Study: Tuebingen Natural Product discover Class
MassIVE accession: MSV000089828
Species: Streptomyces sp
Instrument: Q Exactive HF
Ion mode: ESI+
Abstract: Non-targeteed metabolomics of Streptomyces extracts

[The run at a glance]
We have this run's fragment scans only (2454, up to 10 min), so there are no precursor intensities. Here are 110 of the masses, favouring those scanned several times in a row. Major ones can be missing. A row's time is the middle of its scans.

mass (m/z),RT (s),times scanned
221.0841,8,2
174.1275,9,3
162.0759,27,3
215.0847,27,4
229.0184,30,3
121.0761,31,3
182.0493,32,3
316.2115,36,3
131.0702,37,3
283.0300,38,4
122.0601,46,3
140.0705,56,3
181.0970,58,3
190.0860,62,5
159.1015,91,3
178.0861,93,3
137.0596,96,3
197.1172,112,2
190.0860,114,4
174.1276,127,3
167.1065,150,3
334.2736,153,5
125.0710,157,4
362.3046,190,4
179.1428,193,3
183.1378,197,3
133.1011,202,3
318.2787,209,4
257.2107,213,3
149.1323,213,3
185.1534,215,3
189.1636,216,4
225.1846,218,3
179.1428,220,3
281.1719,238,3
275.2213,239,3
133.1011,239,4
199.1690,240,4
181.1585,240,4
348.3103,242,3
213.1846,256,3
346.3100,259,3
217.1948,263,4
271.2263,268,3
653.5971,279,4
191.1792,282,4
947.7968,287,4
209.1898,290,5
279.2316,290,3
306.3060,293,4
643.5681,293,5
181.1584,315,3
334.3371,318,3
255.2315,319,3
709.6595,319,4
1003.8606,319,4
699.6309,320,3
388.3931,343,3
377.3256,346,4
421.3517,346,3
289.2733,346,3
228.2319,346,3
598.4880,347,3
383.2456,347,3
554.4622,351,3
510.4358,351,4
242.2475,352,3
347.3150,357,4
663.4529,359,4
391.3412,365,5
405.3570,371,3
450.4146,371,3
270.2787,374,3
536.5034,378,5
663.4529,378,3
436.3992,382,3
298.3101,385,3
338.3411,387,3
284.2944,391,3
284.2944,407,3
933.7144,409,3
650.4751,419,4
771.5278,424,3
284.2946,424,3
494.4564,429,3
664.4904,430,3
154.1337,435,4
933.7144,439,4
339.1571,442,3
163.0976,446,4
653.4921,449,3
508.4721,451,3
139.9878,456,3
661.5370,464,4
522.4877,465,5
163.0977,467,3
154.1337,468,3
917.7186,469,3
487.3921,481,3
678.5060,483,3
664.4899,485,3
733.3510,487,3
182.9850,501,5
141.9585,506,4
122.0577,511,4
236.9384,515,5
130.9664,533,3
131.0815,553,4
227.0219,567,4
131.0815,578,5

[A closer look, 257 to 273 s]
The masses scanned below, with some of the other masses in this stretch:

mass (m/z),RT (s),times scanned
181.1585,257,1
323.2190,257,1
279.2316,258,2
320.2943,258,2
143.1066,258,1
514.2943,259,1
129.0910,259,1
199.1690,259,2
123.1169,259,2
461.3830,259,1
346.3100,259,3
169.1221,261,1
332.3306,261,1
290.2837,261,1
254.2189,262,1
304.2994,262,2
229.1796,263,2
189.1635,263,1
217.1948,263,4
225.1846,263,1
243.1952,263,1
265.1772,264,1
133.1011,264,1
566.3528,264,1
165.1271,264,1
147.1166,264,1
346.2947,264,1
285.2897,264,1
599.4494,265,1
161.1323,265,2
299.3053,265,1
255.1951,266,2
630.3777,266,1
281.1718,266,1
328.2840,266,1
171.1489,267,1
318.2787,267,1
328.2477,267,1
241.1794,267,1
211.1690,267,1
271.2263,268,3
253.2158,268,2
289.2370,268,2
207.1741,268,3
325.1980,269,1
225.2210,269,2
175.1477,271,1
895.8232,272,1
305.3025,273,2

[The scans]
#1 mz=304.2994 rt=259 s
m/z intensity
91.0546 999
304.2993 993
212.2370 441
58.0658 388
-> Benzododecinium, CCCCCCCCCCCC[N+](C)(C)Cc1ccccc1 or a close isomer (C21H38N, [M]+). Likely class: Benzene and substituted derivatives.
Peak formulas, by exact mass: 58.0658: C3H8N+ | 91.0546: C7H7+ | 212.2370: C14H30N+ loss of C7H8 | 304.2993: C21H38N+ (precursor)

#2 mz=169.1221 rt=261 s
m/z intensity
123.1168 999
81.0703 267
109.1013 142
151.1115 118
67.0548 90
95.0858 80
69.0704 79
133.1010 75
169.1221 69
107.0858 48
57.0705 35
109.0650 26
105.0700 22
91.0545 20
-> C10H17O2+; most likely C10H16O2 as [M+H]+. No structure assigned.
Peak formulas, by exact mass: 67.0548: C5H7+ | 69.0704: C5H9+ | 81.0703: C6H9+ loss of C4H8O2 | 95.0858: C7H11+ loss of C3H6O2 | 107.0858: C8H11+ loss of C2H6O2 | 109.1013: C8H13+ loss of C2H4O2 | 123.1168: C9H15+ loss of CH2O2 | 133.1010: C10H13+ loss of 2 H2O | 151.1115: C10H15O+ loss of H2O | 169.1221: C10H17O2+ (precursor)
Structure candidates for C10H16O2 [M+H]+, most likely first: 10% Chrysanthemic acid, CC(C)=CC1C(C(=O)O)C1(C)C | 7% CC1COC(=O)C2C(C)CCC12 | 83% none of these

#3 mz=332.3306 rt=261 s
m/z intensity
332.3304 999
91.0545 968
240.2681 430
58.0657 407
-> Benzyl-dimethyl-tetradecylammonium, CCCCCCCCCCCCCC[N+](C)(C)Cc1ccccc1 or a close isomer (C23H42N, [M]+). Likely class: Benzene and substituted derivatives.
Peak formulas, by exact mass: 58.0657: C3H8N+ | 91.0545: C7H7+ | 332.3304: C23H42N+ (precursor)

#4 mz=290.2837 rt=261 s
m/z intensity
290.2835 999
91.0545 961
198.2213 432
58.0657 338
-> Likely benzyl-dimethyl-undecylazanium, CCCCCCCCCCC[N+](C)(C)Cc1ccccc1 or a close isomer (C20H36N, [M]+). Likely class: Benzene and substituted derivatives.
Peak formulas, by exact mass: 58.0657: C3H8N+ | 91.0545: C7H7+ | 198.2213: C13H28N+ loss of C7H8 | 290.2835: C20H36N+ (precursor)

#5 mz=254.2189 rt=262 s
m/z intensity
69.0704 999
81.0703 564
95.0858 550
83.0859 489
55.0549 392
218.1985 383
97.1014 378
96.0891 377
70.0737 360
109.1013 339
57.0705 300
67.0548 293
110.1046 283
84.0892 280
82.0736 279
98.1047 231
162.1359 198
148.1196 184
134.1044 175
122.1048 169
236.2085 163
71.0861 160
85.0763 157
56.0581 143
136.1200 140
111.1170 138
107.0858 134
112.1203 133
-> Ion formula C16H29O2+; adduct and structure open. Likely class: Fatty Acyls. The selected precursor is its M+1 isotope peak.

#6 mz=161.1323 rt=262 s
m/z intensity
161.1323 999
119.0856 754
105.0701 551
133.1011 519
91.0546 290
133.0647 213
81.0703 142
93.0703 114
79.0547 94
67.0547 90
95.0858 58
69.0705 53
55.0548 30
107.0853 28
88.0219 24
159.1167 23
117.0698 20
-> Ion formula C12H17+; adduct and structure open.
Peak formulas, by exact mass: 55.0548: C4H7+ | 67.0547: C5H7+ loss of C7H10 | 69.0705: C5H9+ loss of C7H8 | 79.0547: C6H7+ loss of C6H10 | 81.0703: C6H9+ loss of C6H8 | 91.0546: C7H7+ loss of C5H10 | 93.0703: C7H9+ loss of C5H8 | 95.0858: C7H11+ loss of C5H6 | 105.0701: C8H9+ loss of C4H8 | 119.0856: C9H11+ loss of C3H6 | 133.1011: C10H13+ loss of C2H4 | 161.1323: C12H17+ (precursor)

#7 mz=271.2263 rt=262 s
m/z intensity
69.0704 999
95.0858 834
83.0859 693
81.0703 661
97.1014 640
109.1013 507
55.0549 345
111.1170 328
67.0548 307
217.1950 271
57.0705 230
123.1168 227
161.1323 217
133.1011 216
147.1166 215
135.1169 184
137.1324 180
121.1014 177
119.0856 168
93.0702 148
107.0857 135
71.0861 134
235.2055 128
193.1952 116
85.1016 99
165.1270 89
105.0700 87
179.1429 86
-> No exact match. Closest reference: FA 16:1 ([M+H]+ 255.2319), shifted by +15.9949 (+O). Formula C16H30O3, [M+H]+. Probably an extra oxygen (hydroxylated or oxidized form); the site is not known. The scaffold is a hypothesis.
Peak formulas, by exact mass: 55.0549: C4H7+ | 57.0705: C4H9+ | 67.0548: C5H7+ | 69.0704: C5H9+ | 71.0861: C5H11+ | 81.0703: C6H9+ | 83.0859: C6H11+ | 85.1016: C6H13+ | 93.0702: C7H9+ | 95.0858: C7H11+ | 97.1014: C7H13+ | 107.0857: C8H11+ | 109.1013: C8H13+ | 111.1170: C8H15+ | 121.1014: C9H13+ | 123.1168: C9H15+ | 135.1169: C10H15+ | 137.1324: C10H17+

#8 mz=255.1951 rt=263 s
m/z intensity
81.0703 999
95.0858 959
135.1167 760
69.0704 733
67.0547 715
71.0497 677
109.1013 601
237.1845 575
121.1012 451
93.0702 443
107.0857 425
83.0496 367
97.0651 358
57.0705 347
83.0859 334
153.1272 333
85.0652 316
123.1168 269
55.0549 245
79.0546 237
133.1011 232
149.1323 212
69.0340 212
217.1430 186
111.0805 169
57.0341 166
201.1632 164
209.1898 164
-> Tentatively 14-methoxy-14-oxotetradecanoic acid, COC(=O)CCCCCCCCCCCCC(=O)O or a related isomer (C15H28O4, [M+H-H2O]+).
Peak formulas, by exact mass: 55.0549: C4H7+ | 57.0341: C3H5O+ | 57.0705: C4H9+ | 67.0547: C5H7+ | 69.0340: C4H5O+ | 69.0704: C5H9+ | 71.0497: C4H7O+ | 79.0546: C6H7+ | 81.0703: C6H9+ | 83.0496: C5H7O+ | 83.0859: C6H11+ | 85.0652: C5H9O+ | 93.0702: C7H9+ | 95.0858: C7H11+ | 97.0651: C6H9O+ | 107.0857: C8H11+ | 109.1013: C8H13+ | 111.0805: C7H11O+ | 121.1012: C9H13+ | 123.1168: C9H15+ | 133.1011: C10H13+ | 135.1167: C10H15+ | 149.1323: C11H17+ | 153.1272: C10H17O+ | 201.1632: C15H21+ loss of 3 H2O | 209.1898: C14H25O+ loss of CH2O2 | 237.1845: C15H25O2+ loss of H2O
Structure candidates for C15H28O4 [M+H-H2O]+, most likely first: 37% 14-methoxy-14-oxotetradecanoic acid, COC(=O)CCCCCCCCCCCCC(=O)O | 63% none of these

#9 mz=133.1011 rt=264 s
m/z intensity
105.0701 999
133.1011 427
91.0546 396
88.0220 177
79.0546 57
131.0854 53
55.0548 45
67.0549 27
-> Comes out with scan 2, and together they fit one molecule, C10H16O2, as [M+H]+ there and [M+H-2H2O]+ here. That would make the ion C10H13+.
Peak formulas, by exact mass: 55.0548: C4H7+ loss of C6H6 | 79.0546: C6H7+ loss of C4H6 | 91.0546: C7H7+ loss of C3H6 | 105.0701: C8H9+ loss of C2H4 | 133.1011: C10H13+ (precursor)

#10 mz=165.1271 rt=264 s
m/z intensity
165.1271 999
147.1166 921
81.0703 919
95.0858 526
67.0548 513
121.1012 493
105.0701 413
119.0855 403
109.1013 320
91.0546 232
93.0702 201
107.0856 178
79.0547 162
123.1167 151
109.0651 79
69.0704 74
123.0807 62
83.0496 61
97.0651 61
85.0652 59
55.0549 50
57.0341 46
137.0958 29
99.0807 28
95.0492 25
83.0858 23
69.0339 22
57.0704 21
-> C11H17O+; most likely C11H16O as [M+H]+. No structure assigned. Likely class: Organooxygen compounds.
Peak formulas, by exact mass: 55.0549: C4H7+ | 57.0341: C3H5O+ | 67.0548: C5H7+ loss of C6H10O | 69.0704: C5H9+ loss of C6H8O | 79.0547: C6H7+ loss of C5H10O | 81.0703: C6H9+ loss of C5H8O | 83.0496: C5H7O+ loss of C6H10 | 85.0652: C5H9O+ loss of C6H8 | 91.0546: C7H7+ loss of C4H10O | 93.0702: C7H9+ loss of C4H8O | 95.0858: C7H11+ loss of C4H6O | 97.0651: C6H9O+ loss of C5H8 | 105.0701: C8H9+ loss of C3H8O | 107.0856: C8H11+ loss of C3H6O | 109.0651: C7H9O+ loss of C4H8 | 109.1013: C8H13+ loss of C3H4O | 119.0855: C9H11+ loss of C2H6O | 121.1012: C9H13+ loss of C2H4O | 123.0807: C8H11O+ loss of C3H6 | 123.1167: C9H15+ loss of C2H2O | 147.1166: C11H15+ loss of H2O | 165.1271: C11H17O+ (precursor)
Structure candidates for C11H16O [M+H]+, most likely first: 10% bicyclo[5.3.1]undec-7-en-2-one, O=C1CCCCC2=CCCC1C2 | 90% none of these

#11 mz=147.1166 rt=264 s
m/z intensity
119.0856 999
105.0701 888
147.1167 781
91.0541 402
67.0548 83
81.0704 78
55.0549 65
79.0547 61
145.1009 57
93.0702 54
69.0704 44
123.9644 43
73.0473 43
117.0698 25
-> Ion formula C11H15+; adduct and structure open.
Peak formulas, by exact mass: 55.0549: C4H7+ loss of C7H8 | 67.0548: C5H7+ loss of C6H8 | 69.0704: C5H9+ loss of C6H6 | 79.0547: C6H7+ loss of C5H8 | 81.0704: C6H9+ loss of C5H6 | 91.0541: C7H7+ loss of C4H8 | 93.0702: C7H9+ loss of C4H6 | 105.0701: C8H9+ loss of C3H6 | 119.0856: C9H11+ loss of C2H4 | 147.1167: C11H15+ (precursor)

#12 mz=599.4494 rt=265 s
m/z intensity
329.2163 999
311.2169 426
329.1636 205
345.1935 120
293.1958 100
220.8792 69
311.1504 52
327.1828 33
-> Ion formula C32H64NaO8+; adduct and structure open. Another ion of the same compound would help confirm this. Much of the strong signal is not assigned to this ion.

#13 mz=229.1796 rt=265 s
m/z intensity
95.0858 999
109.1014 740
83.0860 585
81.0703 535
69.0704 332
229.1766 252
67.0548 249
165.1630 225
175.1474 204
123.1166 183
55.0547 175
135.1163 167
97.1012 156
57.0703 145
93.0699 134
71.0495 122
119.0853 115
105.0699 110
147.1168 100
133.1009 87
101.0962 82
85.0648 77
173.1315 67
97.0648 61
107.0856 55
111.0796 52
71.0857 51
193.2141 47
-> C13H25O3+; most likely C13H24O3 as [M+H]+. No structure assigned. Likely class: Fatty Acyls.
Peak formulas, by exact mass: 55.0547: C4H7+ | 57.0703: C4H9+ | 67.0548: C5H7+ | 69.0704: C5H9+ | 71.0495: C4H7O+ | 71.0857: C5H11+ | 81.0703: C6H9+ | 83.0860: C6H11+ | 85.0648: C5H9O+ | 93.0699: C7H9+ | 95.0858: C7H11+ | 97.0648: C6H9O+ | 97.1012: C7H13+ | 101.0962: C6H13O+ | 105.0699: C8H9+ | 107.0856: C8H11+ | 109.1014: C8H13+ | 119.0853: C9H11+ | 123.1166: C9H15+ | 133.1009: C10H13+ | 135.1163: C10H15+ | 147.1168: C11H15+
Structure candidates for C13H24O3 [M+H]+, most likely first: 15% 12-keto tridecanoic acid, CC(=O)CCCCCCCCCCC(=O)O | 85% none of these

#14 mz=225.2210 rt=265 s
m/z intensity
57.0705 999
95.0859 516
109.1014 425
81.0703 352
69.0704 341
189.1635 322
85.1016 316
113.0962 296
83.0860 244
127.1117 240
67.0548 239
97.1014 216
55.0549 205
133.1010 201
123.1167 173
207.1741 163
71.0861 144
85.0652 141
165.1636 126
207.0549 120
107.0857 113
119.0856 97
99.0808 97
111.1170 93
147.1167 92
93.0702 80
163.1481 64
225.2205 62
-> Ion formula C15H29O+; adduct and structure open.
Peak formulas, by exact mass: 55.0549: C4H7+ | 57.0705: C4H9+ | 67.0548: C5H7+ | 69.0704: C5H9+ | 71.0861: C5H11+ | 81.0703: C6H9+ | 83.0860: C6H11+ | 85.0652: C5H9O+ | 85.1016: C6H13+ | 93.0702: C7H9+ | 95.0859: C7H11+ | 97.1014: C7H13+ | 99.0808: C6H11O+ | 107.0857: C8H11+ | 109.1014: C8H13+ | 111.1170: C8H15+ | 113.0962: C7H13O+ | 123.1167: C9H15+ | 127.1117: C8H15O+ loss of C7H14 | 163.1481: C12H19+ | 165.1636: C12H21+ loss of C3H8O | 225.2205: C15H29O+ (precursor)

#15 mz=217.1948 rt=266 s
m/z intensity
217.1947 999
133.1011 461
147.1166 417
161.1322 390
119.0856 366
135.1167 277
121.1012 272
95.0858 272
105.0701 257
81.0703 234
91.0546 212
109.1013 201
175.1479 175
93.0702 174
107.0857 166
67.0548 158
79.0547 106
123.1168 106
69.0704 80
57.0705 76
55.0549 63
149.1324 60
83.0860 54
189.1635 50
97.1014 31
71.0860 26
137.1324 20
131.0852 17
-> Ion formula C16H25+; adduct and structure open.
Peak formulas, by exact mass: 55.0549: C4H7+ | 57.0705: C4H9+ | 67.0548: C5H7+ | 69.0704: C5H9+ | 71.0860: C5H11+ | 79.0547: C6H7+ | 81.0703: C6H9+ | 83.0860: C6H11+ | 91.0546: C7H7+ | 93.0702: C7H9+ | 95.0858: C7H11+ | 97.1014: C7H13+ | 105.0701: C8H9+ | 107.0857: C8H11+ | 109.1013: C8H13+ | 119.0856: C9H11+ loss of C7H14 | 121.1012: C9H13+ loss of C7H12 | 123.1168: C9H15+ loss of C7H10 | 133.1011: C10H13+ loss of C6H12 | 135.1167: C10H15+ loss of C6H10 | 137.1324: C10H17+ loss of C6H8 | 147.1166: C11H15+ loss of C5H10 | 149.1324: C11H17+ loss of C5H8 | 161.1322: C12H17+ loss of C4H8 | 175.1479: C13H19+ loss of C3H6 | 189.1635: C14H21+ loss of C2H4 | 217.1947: C16H25+ (precursor)

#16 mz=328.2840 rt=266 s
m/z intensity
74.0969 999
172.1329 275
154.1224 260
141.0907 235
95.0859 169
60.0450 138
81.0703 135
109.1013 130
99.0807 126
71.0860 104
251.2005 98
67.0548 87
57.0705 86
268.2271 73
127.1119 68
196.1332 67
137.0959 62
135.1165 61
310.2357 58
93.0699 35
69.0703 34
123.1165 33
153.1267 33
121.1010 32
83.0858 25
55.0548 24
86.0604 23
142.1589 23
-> C19H38NO3+; most likely C19H37NO3 as [M+H]+. No structure assigned.
Peak formulas, by exact mass: 57.0705: C4H9+ | 60.0450: C2H6NO+ | 67.0548: C5H7+ | 71.0860: C5H11+ | 74.0969: C4H12N+ | 81.0703: C6H9+ | 95.0859: C7H11+ | 99.0807: C6H11O+ | 109.1013: C8H13+ | 127.1119: C8H15O+ | 135.1165: C10H15+ | 137.0959: C9H13O+ | 141.0907: C8H13O2+ | 154.1224: C9H16NO+ | 172.1329: C9H18NO2+ | 251.2005: C16H27O2+ | 268.2271: C16H30NO2+ loss of C3H8O

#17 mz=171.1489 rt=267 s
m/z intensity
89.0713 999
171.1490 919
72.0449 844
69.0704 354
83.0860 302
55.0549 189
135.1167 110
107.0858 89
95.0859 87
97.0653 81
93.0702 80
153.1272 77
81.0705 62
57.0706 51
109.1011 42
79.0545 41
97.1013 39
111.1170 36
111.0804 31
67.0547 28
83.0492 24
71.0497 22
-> Tentatively 3-Cyclohexyl-1,1-dimethylurea, CN(C)C(=O)NC1CCCCC1 or a related isomer (C9H18N2O, [M+H]+).
Peak formulas, by exact mass: 55.0549: C4H7+ | 57.0706: C4H9+ | 69.0704: C5H9+ | 72.0449: C3H6NO+ loss of C6H13N | 79.0545: C6H7+ | 81.0705: C6H9+ loss of C3H10N2O | 83.0860: C6H11+ loss of C3H8N2O | 89.0713: C3H9N2O+ loss of C6H10 | 93.0702: C7H9+ | 95.0859: C7H11+ loss of C2H8N2O | 97.0653: C6H9O+ loss of C3H10N2 | 107.0858: C8H11+ | 109.1011: C8H13+ loss of CH6N2O | 171.1490: C9H19N2O+ (precursor)
Structure candidates for C9H18N2O [M+H]+, most likely first: 34% 3-Cyclohexyl-1,1-dimethylurea, CN(C)C(=O)NC1CCCCC1 | 66% none of these

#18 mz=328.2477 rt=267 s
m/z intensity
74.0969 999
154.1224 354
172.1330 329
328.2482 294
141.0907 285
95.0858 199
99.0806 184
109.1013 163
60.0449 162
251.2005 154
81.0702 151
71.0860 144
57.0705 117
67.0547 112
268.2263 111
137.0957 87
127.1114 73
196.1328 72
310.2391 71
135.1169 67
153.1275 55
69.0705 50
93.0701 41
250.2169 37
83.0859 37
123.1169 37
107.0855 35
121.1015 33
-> C18H34NO4+; most likely C18H33NO4 as [M+H]+. No structure assigned.
Peak formulas, by exact mass: 57.0705: C4H9+ | 60.0449: C2H6NO+ | 67.0547: C5H7+ | 69.0705: C5H9+ | 71.0860: C5H11+ | 74.0969: C4H12N+ | 81.0702: C6H9+ | 93.0701: C7H9+ | 95.0858: C7H11+ | 99.0806: C6H11O+ | 109.1013: C8H13+ | 127.1114: C8H15O+ | 135.1169: C10H15+ | 137.0957: C9H13O+ | 141.0907: C8H13O2+ | 153.1275: C10H17O+ | 154.1224: C9H16NO+ | 172.1330: C9H18NO2+ | 196.1328: C11H18NO2+ | 251.2005: C16H27O2+ loss of C2H7NO2 | 310.2391: C18H32NO3+ loss of H2O | 328.2482: C18H34NO4+ (precursor)
Structure candidates for C18H33NO4 [M+H]+, most likely first: 15% 10-nitrooleic acid, CCCCCCCCC(=CCCCCCCCC(=O)O)[N+](=O)[O-] | 4% 9-nitrooctadecenoic acid, CCCCCCCCC=C(CCCCCCCC(=O)O)[N+](=O)[O-] | 81% none of these

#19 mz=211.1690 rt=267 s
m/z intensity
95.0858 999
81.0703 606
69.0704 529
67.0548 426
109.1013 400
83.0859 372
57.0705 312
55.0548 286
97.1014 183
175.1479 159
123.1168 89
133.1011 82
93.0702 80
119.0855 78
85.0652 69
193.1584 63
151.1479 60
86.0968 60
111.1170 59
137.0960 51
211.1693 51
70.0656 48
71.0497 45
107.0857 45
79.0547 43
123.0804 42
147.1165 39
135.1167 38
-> Appears at about the same time as scan 13, and together they fit one molecule, C13H24O3, as [M+H]+ there and [M+H-H2O]+ here. Probably FA 13:1;O, C13H24O3, as [M+H-H2O]+.
Peak formulas, by exact mass: 55.0548: C4H7+ | 57.0705: C4H9+ | 67.0548: C5H7+ | 69.0704: C5H9+ | 71.0497: C4H7O+ | 79.0547: C6H7+ | 81.0703: C6H9+ | 83.0859: C6H11+ | 85.0652: C5H9O+ | 93.0702: C7H9+ | 95.0858: C7H11+ | 97.1014: C7H13+ | 107.0857: C8H11+ | 109.1013: C8H13+ | 111.1170: C8H15+ | 123.0804: C8H11O+ loss of C5H12O | 123.1168: C9H15+ loss of C4H8O2 | 133.1011: C10H13+ | 137.0960: C9H13O+ loss of C4H10O | 151.1479: C11H19+ loss of C2H4O2 | 175.1479: C13H19+ loss of 2 H2O | 193.1584: C13H21O+ loss of H2O | 211.1693: C13H23O2+ (precursor)

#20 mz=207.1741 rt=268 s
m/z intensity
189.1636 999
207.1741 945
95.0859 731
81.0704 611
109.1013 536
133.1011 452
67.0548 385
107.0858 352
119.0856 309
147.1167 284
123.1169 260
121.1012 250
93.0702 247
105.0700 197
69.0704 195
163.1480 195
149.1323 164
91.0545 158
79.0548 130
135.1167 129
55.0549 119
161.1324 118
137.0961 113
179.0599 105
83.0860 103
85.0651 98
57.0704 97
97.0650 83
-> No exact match. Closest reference: b-Caryophyllene oxide, C=C1CCC2OC2(C)CCC2C1CC2(C)C ([M+H]+ 221.1900), shifted by -14.0157 (-CH2). So [M+H]+ of C14H22O. Reads as one CH2 fewer (demethylated form or lower homolog).
Peak formulas, by exact mass: 55.0549: C4H7+ | 57.0704: C4H9+ | 67.0548: C5H7+ | 69.0704: C5H9+ | 79.0548: C6H7+ | 81.0704: C6H9+ | 83.0860: C6H11+ | 85.0651: C5H9O+ | 91.0545: C7H7+ | 93.0702: C7H9+ | 95.0859: C7H11+ | 97.0650: C6H9O+ | 105.0700: C8H9+ | 107.0858: C8H11+ | 109.1013: C8H13+ loss of C6H10O | 119.0856: C9H11+ loss of C5H12O | 121.1012: C9H13+ loss of C5H10O | 123.1169: C9H15+ loss of C5H8O | 133.1011: C10H13+ loss of C4H10O | 135.1167: C10H15+ loss of C4H8O | 137.0961: C9H13O+ loss of C5H10 | 147.1167: C11H15+ loss of C3H8O | 149.1323: C11H17+ loss of C3H6O | 161.1324: C12H17+ loss of C2H6O | 163.1480: C12H19+ loss of C2H4O | 189.1636: C14H21+ loss of H2O | 207.1741: C14H23O+ (precursor)

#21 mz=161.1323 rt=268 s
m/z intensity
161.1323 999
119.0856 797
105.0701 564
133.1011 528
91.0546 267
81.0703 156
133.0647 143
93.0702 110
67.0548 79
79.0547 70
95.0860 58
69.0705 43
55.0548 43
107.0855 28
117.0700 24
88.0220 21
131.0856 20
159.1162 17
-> Ion formula C12H17+; adduct and structure open.
Peak formulas, by exact mass: 55.0548: C4H7+ | 67.0548: C5H7+ loss of C7H10 | 69.0705: C5H9+ loss of C7H8 | 79.0547: C6H7+ loss of C6H10 | 81.0703: C6H9+ loss of C6H8 | 91.0546: C7H7+ loss of C5H10 | 93.0702: C7H9+ loss of C5H8 | 95.0860: C7H11+ loss of C5H6 | 105.0701: C8H9+ loss of C4H8 | 119.0856: C9H11+ loss of C3H6 | 133.1011: C10H13+ loss of C2H4 | 161.1323: C12H17+ (precursor)

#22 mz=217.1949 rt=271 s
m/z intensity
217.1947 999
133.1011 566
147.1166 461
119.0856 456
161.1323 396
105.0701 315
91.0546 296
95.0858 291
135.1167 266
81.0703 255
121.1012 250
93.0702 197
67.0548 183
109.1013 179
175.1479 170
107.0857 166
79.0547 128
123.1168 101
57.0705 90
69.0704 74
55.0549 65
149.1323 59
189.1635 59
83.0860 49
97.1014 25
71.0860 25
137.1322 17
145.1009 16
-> Ion formula C16H25+; adduct and structure open.
Peak formulas, by exact mass: 55.0549: C4H7+ | 57.0705: C4H9+ | 67.0548: C5H7+ | 69.0704: C5H9+ | 71.0860: C5H11+ | 79.0547: C6H7+ | 81.0703: C6H9+ | 83.0860: C6H11+ | 91.0546: C7H7+ | 93.0702: C7H9+ | 95.0858: C7H11+ | 97.1014: C7H13+ | 105.0701: C8H9+ | 107.0857: C8H11+ | 109.1013: C8H13+ | 119.0856: C9H11+ loss of C7H14 | 121.1012: C9H13+ loss of C7H12 | 123.1168: C9H15+ loss of C7H10 | 133.1011: C10H13+ loss of C6H12 | 135.1167: C10H15+ loss of C6H10 | 147.1166: C11H15+ loss of C5H10 | 149.1323: C11H17+ loss of C5H8 | 161.1323: C12H17+ loss of C4H8 | 175.1479: C13H19+ loss of C3H6 | 189.1635: C14H21+ loss of C2H4 | 217.1947: C16H25+ (precursor)

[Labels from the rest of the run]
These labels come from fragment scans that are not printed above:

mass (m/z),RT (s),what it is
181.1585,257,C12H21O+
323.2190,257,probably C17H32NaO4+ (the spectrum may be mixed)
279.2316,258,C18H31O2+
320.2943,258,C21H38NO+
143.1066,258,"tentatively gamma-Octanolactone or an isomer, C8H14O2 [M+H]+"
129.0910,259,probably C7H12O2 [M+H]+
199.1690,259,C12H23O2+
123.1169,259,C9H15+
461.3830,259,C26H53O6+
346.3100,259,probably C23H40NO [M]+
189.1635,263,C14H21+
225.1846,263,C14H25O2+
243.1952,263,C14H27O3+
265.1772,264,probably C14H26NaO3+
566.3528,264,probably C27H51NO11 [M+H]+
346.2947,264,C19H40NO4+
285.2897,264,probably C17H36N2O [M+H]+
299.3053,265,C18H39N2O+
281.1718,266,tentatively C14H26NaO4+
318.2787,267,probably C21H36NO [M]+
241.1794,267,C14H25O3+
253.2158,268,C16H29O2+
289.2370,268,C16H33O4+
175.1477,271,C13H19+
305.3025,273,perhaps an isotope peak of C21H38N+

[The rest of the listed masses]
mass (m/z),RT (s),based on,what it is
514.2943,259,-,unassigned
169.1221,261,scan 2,probably C10H16O2 [M+H]+
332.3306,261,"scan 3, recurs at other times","Benzyl-dimethyl-tetradecylammonium or an isomer, C23H42N [M]+, usually a lab contaminant (perhaps background, or a peak's tail)"
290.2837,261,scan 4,"likely benzyl-dimethyl-undecylazanium or an isomer, C20H36N [M]+, usually a lab contaminant"
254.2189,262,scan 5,perhaps an isotope peak of C16H29O2+
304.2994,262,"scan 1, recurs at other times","Benzododecinium or an isomer, C21H38N [M]+, usually a lab contaminant (perhaps background, or a peak's tail)"
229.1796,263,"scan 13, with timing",probably [M+H]+ of the molecule that gives 211.1690 (likely FA 13:1;O)
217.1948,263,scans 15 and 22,C16H25+
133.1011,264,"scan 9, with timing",probably [M+H-2H2O]+ of the molecule that gives 169.1221 (C10H16O2)
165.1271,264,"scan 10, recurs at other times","probably C11H16O [M+H]+ (perhaps background, or a peak's tail)"
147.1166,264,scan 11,C11H15+
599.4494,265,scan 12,probably C32H64NaO8+ (the spectrum may be mixed)
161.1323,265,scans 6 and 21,C12H17+
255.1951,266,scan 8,"tentatively 14-methoxy-14-oxotetradecanoic acid or an isomer, C15H28O4 [M+H-H2O]+"
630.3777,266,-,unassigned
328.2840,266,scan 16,probably C19H37NO3 [M+H]+
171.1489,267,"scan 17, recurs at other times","tentatively 3-Cyclohexyl-1,1-dimethylurea or an isomer, C9H18N2O [M+H]+ (perhaps background, or a peak's tail)"
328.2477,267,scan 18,probably C18H33NO4 [M+H]+
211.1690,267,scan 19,"likely FA 13:1;O, C13H24O3 [M+H-H2O]+"
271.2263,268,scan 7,probably C16H30O3 [M+H]+
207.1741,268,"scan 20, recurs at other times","probably C14H22O [M+H]+ (perhaps background, or a peak's tail)"
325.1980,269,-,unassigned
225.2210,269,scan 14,C15H29O+
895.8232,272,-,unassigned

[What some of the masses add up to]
- At 261 s, 2 masses probably come from one molecule, C10H16O2: 169.1221 [M+H]+ and 133.1011 [M+H-2H2O]+.
- At 267 s, 2 masses probably come from one molecule, likely FA 13:1;O (C13H24O3): 211.1690 [M+H-H2O]+ and 229.1796 [M+H]+.